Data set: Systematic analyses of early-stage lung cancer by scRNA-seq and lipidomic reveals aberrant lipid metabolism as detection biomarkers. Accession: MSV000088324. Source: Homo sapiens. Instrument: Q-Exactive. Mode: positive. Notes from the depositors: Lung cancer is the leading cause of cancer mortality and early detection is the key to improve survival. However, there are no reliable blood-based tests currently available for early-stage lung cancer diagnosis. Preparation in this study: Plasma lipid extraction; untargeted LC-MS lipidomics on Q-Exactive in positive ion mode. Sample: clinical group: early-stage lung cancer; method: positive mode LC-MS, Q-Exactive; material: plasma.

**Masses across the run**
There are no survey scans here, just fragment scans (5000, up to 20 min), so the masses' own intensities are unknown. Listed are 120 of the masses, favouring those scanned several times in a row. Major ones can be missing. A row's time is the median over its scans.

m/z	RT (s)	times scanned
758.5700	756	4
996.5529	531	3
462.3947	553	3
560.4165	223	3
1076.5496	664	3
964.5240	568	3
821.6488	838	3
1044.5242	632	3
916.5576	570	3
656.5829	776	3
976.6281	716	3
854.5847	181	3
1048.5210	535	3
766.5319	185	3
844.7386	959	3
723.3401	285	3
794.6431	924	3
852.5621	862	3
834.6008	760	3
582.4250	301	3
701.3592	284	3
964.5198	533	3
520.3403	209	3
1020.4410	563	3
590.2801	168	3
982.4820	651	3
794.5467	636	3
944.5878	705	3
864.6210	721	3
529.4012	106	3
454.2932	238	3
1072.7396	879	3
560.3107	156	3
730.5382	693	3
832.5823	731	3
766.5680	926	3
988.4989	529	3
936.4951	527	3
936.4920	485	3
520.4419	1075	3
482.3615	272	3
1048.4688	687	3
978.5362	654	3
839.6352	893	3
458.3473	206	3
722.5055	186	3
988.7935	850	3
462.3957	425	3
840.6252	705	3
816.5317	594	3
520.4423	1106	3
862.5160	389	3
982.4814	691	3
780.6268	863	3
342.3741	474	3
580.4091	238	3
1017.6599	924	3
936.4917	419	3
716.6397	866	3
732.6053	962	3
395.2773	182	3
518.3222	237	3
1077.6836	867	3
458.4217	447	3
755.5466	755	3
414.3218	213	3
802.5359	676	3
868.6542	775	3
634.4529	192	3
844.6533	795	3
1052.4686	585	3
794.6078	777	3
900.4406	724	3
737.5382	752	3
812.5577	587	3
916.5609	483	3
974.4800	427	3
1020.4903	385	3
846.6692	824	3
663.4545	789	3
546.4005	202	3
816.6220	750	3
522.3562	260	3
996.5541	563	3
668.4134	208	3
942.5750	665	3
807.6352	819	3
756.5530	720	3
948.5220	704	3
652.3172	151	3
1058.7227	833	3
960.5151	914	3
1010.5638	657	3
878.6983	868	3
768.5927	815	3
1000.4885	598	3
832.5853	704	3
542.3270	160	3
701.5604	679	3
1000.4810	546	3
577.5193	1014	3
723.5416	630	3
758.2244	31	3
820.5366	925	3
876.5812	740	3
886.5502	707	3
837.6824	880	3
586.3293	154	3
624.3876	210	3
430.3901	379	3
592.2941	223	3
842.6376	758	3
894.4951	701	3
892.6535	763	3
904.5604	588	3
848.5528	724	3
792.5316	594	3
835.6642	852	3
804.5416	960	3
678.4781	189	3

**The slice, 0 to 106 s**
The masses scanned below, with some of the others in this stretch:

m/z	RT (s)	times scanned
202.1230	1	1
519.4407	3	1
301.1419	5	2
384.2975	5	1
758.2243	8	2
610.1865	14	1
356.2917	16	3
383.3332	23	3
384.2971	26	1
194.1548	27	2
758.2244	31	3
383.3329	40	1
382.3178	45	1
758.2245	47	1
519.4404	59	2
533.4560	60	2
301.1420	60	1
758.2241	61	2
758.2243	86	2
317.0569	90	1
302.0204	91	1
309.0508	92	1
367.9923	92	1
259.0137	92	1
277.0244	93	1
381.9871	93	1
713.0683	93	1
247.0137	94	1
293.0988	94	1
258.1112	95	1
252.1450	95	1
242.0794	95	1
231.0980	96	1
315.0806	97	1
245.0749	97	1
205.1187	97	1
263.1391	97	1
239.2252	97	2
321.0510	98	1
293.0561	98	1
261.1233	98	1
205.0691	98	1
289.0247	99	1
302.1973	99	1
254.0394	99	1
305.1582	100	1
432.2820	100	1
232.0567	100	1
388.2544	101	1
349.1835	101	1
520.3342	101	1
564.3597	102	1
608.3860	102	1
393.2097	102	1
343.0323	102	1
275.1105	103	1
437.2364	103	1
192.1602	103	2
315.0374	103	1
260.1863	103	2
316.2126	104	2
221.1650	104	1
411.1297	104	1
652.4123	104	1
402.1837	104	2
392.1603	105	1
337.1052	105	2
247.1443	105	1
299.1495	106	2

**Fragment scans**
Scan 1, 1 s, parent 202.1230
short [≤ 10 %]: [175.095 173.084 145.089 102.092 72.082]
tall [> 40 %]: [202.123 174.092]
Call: Tentatively 6-ethoxy-2,4-dimethylquinoline, CCOc1ccc2nc(C)cc(C)c2c1 (C13H15NO, [M+H]+).
Peak formulas, by exact mass: 174.092 C11H12NO+; 202.123 C13H16NO+ (precursor)
Ranked candidates for C13H15NO [M+H]+: 0.66 6-ethoxy-2,4-dimethylquinoline, CCOc1ccc2nc(C)cc(C)c2c1; 0.34 not listed

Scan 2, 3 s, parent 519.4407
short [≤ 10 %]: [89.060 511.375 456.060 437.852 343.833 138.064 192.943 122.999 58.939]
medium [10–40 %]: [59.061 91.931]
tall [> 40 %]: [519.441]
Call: Best ion formula, uncertain: C31H60NaO4+. This ion alone may not settle the call.

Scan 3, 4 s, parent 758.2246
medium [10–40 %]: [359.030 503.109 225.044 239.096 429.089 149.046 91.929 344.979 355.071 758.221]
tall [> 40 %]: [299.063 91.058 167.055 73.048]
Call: Not annotated.

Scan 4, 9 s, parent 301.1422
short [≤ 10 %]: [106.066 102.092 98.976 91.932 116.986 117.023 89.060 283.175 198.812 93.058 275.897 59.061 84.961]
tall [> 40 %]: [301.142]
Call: Low-mass fragments fit 106.066 C7H8N+, 89.060 C4H9O2+, 59.061 C2H7N2+. Possible markers: 89.060 (polyethylene glycol unit).

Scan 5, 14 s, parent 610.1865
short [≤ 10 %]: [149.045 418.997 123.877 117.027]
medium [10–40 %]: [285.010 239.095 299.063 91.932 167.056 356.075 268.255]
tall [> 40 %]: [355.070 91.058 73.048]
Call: Likely siloxane background ion.

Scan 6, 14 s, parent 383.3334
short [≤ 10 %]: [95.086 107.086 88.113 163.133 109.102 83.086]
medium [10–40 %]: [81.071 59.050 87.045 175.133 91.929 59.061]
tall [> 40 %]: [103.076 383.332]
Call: Low-mass fragments fit 95.086 C7H11+, 87.045 C4H7O2+, 81.071 C6H9+, 59.061 C2H7N2+, 59.050 C3H7O+.

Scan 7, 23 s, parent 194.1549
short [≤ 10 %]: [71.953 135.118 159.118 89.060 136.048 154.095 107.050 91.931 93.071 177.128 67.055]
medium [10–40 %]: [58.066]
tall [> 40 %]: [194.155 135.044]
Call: C12H20NO+; most likely C12H19NO as [M+H]+. No structure assigned.

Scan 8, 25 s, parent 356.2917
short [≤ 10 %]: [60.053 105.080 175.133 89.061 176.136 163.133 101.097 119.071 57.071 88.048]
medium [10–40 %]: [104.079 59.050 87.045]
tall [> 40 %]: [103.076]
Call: C17H40NO6+; most likely C17H36O6 as [M+NH4]+. No structure assigned. What was isolated is the M+2 isotope of that ion.

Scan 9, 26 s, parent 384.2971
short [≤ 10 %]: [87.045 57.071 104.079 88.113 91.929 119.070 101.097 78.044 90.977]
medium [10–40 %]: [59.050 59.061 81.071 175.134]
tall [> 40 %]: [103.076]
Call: Candidate ion formulas, none certain: C19H38N5O3+ 0.43. Low-mass fragments fit 87.045 C4H7O2+, 81.071 C6H9+, 59.061 C2H7N2+, 59.050 C3H7O+, 57.071 C4H9+.

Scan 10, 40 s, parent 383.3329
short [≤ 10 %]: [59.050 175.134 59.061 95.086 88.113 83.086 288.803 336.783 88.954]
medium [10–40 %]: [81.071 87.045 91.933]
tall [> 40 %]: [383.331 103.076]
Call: Best ion formula, uncertain: C27H43O+. The call may need more than this one scan. Much of the strong signal is not assigned to this ion.

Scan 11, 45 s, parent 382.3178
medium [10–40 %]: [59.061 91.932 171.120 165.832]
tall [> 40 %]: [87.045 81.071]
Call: Low-mass fragments fit 87.045 C4H7O2+, 81.071 C6H9+, 59.061 C2H7N2+.

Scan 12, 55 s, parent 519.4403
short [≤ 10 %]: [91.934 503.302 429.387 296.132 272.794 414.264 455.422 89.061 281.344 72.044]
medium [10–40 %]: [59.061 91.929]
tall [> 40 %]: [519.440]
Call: Best ion formula, uncertain: C31H60NaO4+. This ion alone may not settle the call.

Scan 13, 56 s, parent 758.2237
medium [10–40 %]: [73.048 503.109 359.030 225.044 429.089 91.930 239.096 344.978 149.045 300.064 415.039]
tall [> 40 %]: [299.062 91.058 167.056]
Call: Likely siloxane background ion.

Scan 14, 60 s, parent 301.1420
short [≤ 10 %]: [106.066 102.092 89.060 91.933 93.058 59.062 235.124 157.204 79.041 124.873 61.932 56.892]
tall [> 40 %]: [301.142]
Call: Low-mass fragments fit 106.066 C7H8N+, 89.060 C4H9O2+, 59.062 C2H7N2+. Possible markers: 89.060 (polyethylene glycol unit).

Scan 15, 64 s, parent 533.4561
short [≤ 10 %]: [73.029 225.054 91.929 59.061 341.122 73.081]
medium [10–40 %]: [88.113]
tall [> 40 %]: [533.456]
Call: The ion is C32H62NaO4+. This ion alone may not settle the call.

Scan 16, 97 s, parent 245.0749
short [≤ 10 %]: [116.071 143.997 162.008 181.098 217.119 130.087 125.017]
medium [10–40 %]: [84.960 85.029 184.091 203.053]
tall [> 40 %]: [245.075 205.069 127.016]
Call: Low-mass fragments fit 116.071 C5H10NO2+, 85.029 C4H5O2+.

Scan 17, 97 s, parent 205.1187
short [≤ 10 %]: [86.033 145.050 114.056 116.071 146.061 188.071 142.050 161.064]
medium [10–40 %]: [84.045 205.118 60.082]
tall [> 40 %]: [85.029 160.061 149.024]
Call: Best ion formula, uncertain: C8H17N2O4+. The call may need more than this one scan.
Peak formulas, by exact mass: 60.082 C3H10N+; 84.045 C4H6NO+; 85.029 C4H5O2+; 114.056 C5H8NO2+; 116.071 C5H10NO2+; 145.050 C6H9O4+; 160.061 C6H10NO4+; 205.118 C8H17N2O4+ (precursor)

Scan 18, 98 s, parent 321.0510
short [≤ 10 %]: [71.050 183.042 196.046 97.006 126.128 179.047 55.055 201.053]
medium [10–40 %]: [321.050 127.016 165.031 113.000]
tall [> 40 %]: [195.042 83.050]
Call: Low-mass fragments fit 83.050 C5H7O+, 71.050 C4H7O+.

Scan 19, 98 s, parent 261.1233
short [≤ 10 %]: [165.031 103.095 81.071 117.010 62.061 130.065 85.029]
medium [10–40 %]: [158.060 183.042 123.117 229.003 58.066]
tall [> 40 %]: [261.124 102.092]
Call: Best ion formula, uncertain: C14H17N2O3+. This scan alone may not settle the call.
Peak formulas, by exact mass: 58.066 C3H8N+; 62.061 C2H8NO+; 81.071 C6H9+; 85.029 C4H5O2+; 102.092 C5H12NO+; 130.065 C9H8N+; 158.060 C10H8NO+; 165.031 C7H5N2O3+; 261.124 C14H17N2O3+ (precursor)

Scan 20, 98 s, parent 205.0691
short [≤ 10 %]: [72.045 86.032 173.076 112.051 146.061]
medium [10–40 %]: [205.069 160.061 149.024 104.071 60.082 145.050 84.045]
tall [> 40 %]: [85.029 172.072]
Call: The ion is C6H14NaO6+. This scan alone may not settle the call.

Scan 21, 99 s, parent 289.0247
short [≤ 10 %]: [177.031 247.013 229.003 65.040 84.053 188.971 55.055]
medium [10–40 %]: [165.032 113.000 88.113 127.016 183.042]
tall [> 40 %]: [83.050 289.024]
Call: Tentatively COP1(=O)OCC2(CO1)COP(=O)(OC)OC2 or a related isomer (C7H14O8P2, [M+H]+).
Peak formulas, by exact mass: 65.040 C5H5+; 83.050 C5H7O+; 113.000 CH6O4P+; 127.016 C2H8O4P+; 165.032 C5H10O4P+; 177.031 C6H10O4P+; 183.042 C5H12O5P+; 229.003 C5H11O6P2+; 247.013 C5H13O7P2+; 289.024 C7H15O8P2+ (precursor)
Ranked candidates for C7H14O8P2 [M+H]+: 0.40 COP1(=O)OCC2(CO1)COP(=O)(OC)OC2; 0.60 not listed

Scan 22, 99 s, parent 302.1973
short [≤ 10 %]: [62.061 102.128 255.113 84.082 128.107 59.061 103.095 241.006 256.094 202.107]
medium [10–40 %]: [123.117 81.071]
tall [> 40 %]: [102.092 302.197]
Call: Tentatively CC1(C)CC(OC(=O)CCC(=O)O)CC(C)(C)N1CCO (C15H27NO5, [M+H]+).
Peak formulas, by exact mass: 62.061 C2H8NO+; 81.071 C6H9+; 84.082 C5H10N+; 102.092 C5H12NO+; 102.128 C6H16N+; 123.117 C9H15+; 128.107 C7H14NO+; 302.197 C15H28NO5+ (precursor)
Ranked candidates for C15H27NO5 [M+H]+: 0.64 CC1(C)CC(OC(=O)CCC(=O)O)CC(C)(C)N1CCO; 0.05 CC1(C)CC(O)CC(C)(C)N1CCOC(=O)CCC(=O)O; 0.04 CCON1C(C)(C)CC(OC(=O)CCC(=O)O)CC1(C)C; 0.03 CC(O)N1C(C)(C)CC(OC(=O)CCC(=O)O)CC1(C)C; 0.24 not listed

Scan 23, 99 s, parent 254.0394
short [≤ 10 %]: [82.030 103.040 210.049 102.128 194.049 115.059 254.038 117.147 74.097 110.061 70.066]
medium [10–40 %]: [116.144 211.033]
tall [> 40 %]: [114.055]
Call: Low-mass fragments fit 103.040 C4H7O3+.

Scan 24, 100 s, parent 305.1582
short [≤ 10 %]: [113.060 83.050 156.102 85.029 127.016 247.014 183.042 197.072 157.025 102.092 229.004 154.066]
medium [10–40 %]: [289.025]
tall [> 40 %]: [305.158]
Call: Low-mass fragments fit 85.029 C4H5O2+, 83.050 C5H7O+.

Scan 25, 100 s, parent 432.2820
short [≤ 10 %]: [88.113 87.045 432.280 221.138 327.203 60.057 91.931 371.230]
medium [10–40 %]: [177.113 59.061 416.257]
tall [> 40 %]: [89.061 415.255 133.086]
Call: Likely Nonaethylene glycol, OCCOCCOCCOCCOCCOCCOCCOCCOCCO (C18H38O10, [M+NH4]+). Class: Organooxygen compounds.
Peak formulas, by exact mass: 87.045 C4H7O2+; 89.061 C4H9O2+ (*CCOCCO); 133.086 C6H13O3+ (*CCOCCOCCO); 177.113 C8H17O4+ (*CCOCCOCCOCCO); 221.138 C10H21O5+ (*CCOCCOCCOCCOCCO); 327.203 C14H31O8+ (*OCCOCCOCCOCCOCCOCCOCCO); 415.255 C18H39O10+; 432.280 C18H42NO10+ (precursor)
Ranked candidates for C18H38O10 [M+NH4]+: 0.86 Nonaethylene glycol, OCCOCCOCCOCCOCCOCCOCCOCCOCCO; 0.14 not listed

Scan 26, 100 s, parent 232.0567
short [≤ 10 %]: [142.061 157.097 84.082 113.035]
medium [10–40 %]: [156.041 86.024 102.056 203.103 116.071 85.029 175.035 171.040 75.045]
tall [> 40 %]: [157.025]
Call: Best ion formula, uncertain: C7H10N3O6+.
Peak formulas, by exact mass: 75.045 C3H7O2+; 84.082 C5H10N+; 85.029 C4H5O2+; 86.024 C3H4NO2+; 102.056 C4H8NO2+; 113.035 C4H5N2O2+; 116.071 C5H10NO2+; 142.061 C5H8N3O2+; 156.041 C5H6N3O3+; 157.025 C5H5N2O4+; 171.040 C6H7N2O4+; 175.035 C5H7N2O5+

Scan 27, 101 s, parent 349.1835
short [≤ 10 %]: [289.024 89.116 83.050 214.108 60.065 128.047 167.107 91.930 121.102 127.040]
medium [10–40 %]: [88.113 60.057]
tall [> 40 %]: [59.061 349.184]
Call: Best ion formula, uncertain: C14H30NaO8+. This ion alone may not settle the call. Much of the strong signal is not assigned to this ion.

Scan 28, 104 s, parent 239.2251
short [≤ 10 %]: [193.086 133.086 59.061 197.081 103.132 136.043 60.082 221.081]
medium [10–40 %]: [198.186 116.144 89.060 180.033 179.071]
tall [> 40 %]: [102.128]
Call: Low-mass fragments fit 116.144 C7H18N+, 102.128 C6H16N+, 59.061 C2H7N2+.

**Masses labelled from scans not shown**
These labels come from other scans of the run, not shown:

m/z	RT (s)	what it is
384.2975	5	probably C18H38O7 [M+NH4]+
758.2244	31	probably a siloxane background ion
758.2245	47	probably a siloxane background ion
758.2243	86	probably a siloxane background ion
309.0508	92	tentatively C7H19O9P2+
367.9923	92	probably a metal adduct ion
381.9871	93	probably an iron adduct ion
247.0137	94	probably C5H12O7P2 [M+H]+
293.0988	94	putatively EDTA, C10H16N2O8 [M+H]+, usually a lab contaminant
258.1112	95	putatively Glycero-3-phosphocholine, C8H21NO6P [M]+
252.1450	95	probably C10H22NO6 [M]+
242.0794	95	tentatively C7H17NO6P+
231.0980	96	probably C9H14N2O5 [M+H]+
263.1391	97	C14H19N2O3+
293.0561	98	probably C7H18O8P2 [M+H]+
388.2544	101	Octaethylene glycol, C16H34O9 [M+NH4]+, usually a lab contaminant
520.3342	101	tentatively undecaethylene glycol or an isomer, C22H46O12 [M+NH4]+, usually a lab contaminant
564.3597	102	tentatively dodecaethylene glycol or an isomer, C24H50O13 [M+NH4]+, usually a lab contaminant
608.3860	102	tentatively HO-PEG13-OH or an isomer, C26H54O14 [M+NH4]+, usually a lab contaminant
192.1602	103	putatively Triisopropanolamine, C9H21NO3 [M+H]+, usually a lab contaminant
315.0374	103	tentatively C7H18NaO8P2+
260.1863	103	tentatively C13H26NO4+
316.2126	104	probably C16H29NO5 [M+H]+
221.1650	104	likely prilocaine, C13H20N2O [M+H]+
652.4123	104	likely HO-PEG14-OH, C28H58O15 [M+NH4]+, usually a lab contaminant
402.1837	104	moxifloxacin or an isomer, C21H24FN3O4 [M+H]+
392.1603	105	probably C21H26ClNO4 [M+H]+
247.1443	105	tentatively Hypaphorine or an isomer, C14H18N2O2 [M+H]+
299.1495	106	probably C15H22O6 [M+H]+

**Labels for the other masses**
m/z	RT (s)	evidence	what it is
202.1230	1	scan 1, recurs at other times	tentatively 6-ethoxy-2,4-dimethylquinoline, C13H15NO [M+H]+ (perhaps background, or a peak's tail)
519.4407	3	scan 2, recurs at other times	tentatively C31H60NaO4+ (perhaps background, or a peak's tail)
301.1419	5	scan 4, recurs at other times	unknown (perhaps background, or a peak's tail)
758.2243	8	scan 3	unknown
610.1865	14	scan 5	probably a siloxane background ion
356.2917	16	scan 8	perhaps an isotope peak of C17H40NO6+
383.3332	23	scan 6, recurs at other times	unknown (perhaps background, or a peak's tail)
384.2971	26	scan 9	unknown
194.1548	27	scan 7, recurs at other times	probably C12H19NO [M+H]+ (perhaps background, or a peak's tail)
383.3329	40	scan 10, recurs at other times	tentatively C27H43O+ (the spectrum may be mixed) (perhaps background, or a peak's tail)
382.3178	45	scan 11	unknown
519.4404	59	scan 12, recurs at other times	tentatively C31H60NaO4+ (perhaps background, or a peak's tail)
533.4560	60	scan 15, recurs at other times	probably C32H62NaO4+ (perhaps background, or a peak's tail)
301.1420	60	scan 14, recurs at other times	unknown (perhaps background, or a peak's tail)
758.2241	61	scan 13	probably a siloxane background ion
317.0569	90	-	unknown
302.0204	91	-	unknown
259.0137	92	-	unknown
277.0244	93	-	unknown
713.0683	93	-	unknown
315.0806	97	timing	probably [M+Na]+ of the molecule that gives 293.0988 (putatively EDTA), usually a lab contaminant
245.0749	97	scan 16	unknown
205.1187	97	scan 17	tentatively C8H17N2O4+
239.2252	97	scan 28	unknown
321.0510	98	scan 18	unknown
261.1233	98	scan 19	tentatively C14H17N2O3+
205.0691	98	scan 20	probably C6H14NaO6+
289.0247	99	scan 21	tentatively COP1(=O)OCC2(CO1)COP(=O)(OC)OC2 or an isomer, C7H14O8P2 [M+H]+, usually a lab contaminant
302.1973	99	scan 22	tentatively CC1(C)CC(OC(=O)CCC(=O)O)CC(C)(C)N1CCO, C15H27NO5 [M+H]+, usually a lab contaminant
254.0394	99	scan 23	unknown
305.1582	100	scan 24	unknown
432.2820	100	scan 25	likely Nonaethylene glycol, C18H38O10 [M+NH4]+, usually a lab contaminant
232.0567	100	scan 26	tentatively C7H10N3O6+
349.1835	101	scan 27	tentatively C14H30NaO8+ (the spectrum may be mixed)
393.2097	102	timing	probably [M+Na]+ of the molecule that gives 388.2544 (Octaethylene glycol), usually a lab contaminant
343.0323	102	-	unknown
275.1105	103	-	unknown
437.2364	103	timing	probably [M+Na]+ of the molecule that gives 432.2820 (likely Nonaethylene glycol), usually a lab contaminant
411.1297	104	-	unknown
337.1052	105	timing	probably [M+K]+ of the molecule that gives 299.1495 (C15H22O6)

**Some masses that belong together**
- At 94 s, 2 masses probably come from one molecule, putatively EDTA (C10H16N2O8), usually a lab contaminant: 293.0988 [M+H]+ and 315.0806 [M+Na]+.
- At 100 s, 2 masses probably come from one molecule, likely Nonaethylene glycol (C18H38O10), usually a lab contaminant: 432.2820 [M+NH4]+ and 437.2364 [M+Na]+.
- At 101 s, 2 masses probably come from one molecule, Octaethylene glycol (C16H34O9), usually a lab contaminant: 388.2544 [M+NH4]+ and 393.2097 [M+Na]+.
- At 106 s, 2 masses probably come from one molecule, C15H22O6: 299.1495 [M+H]+ and 337.1052 [M+K]+.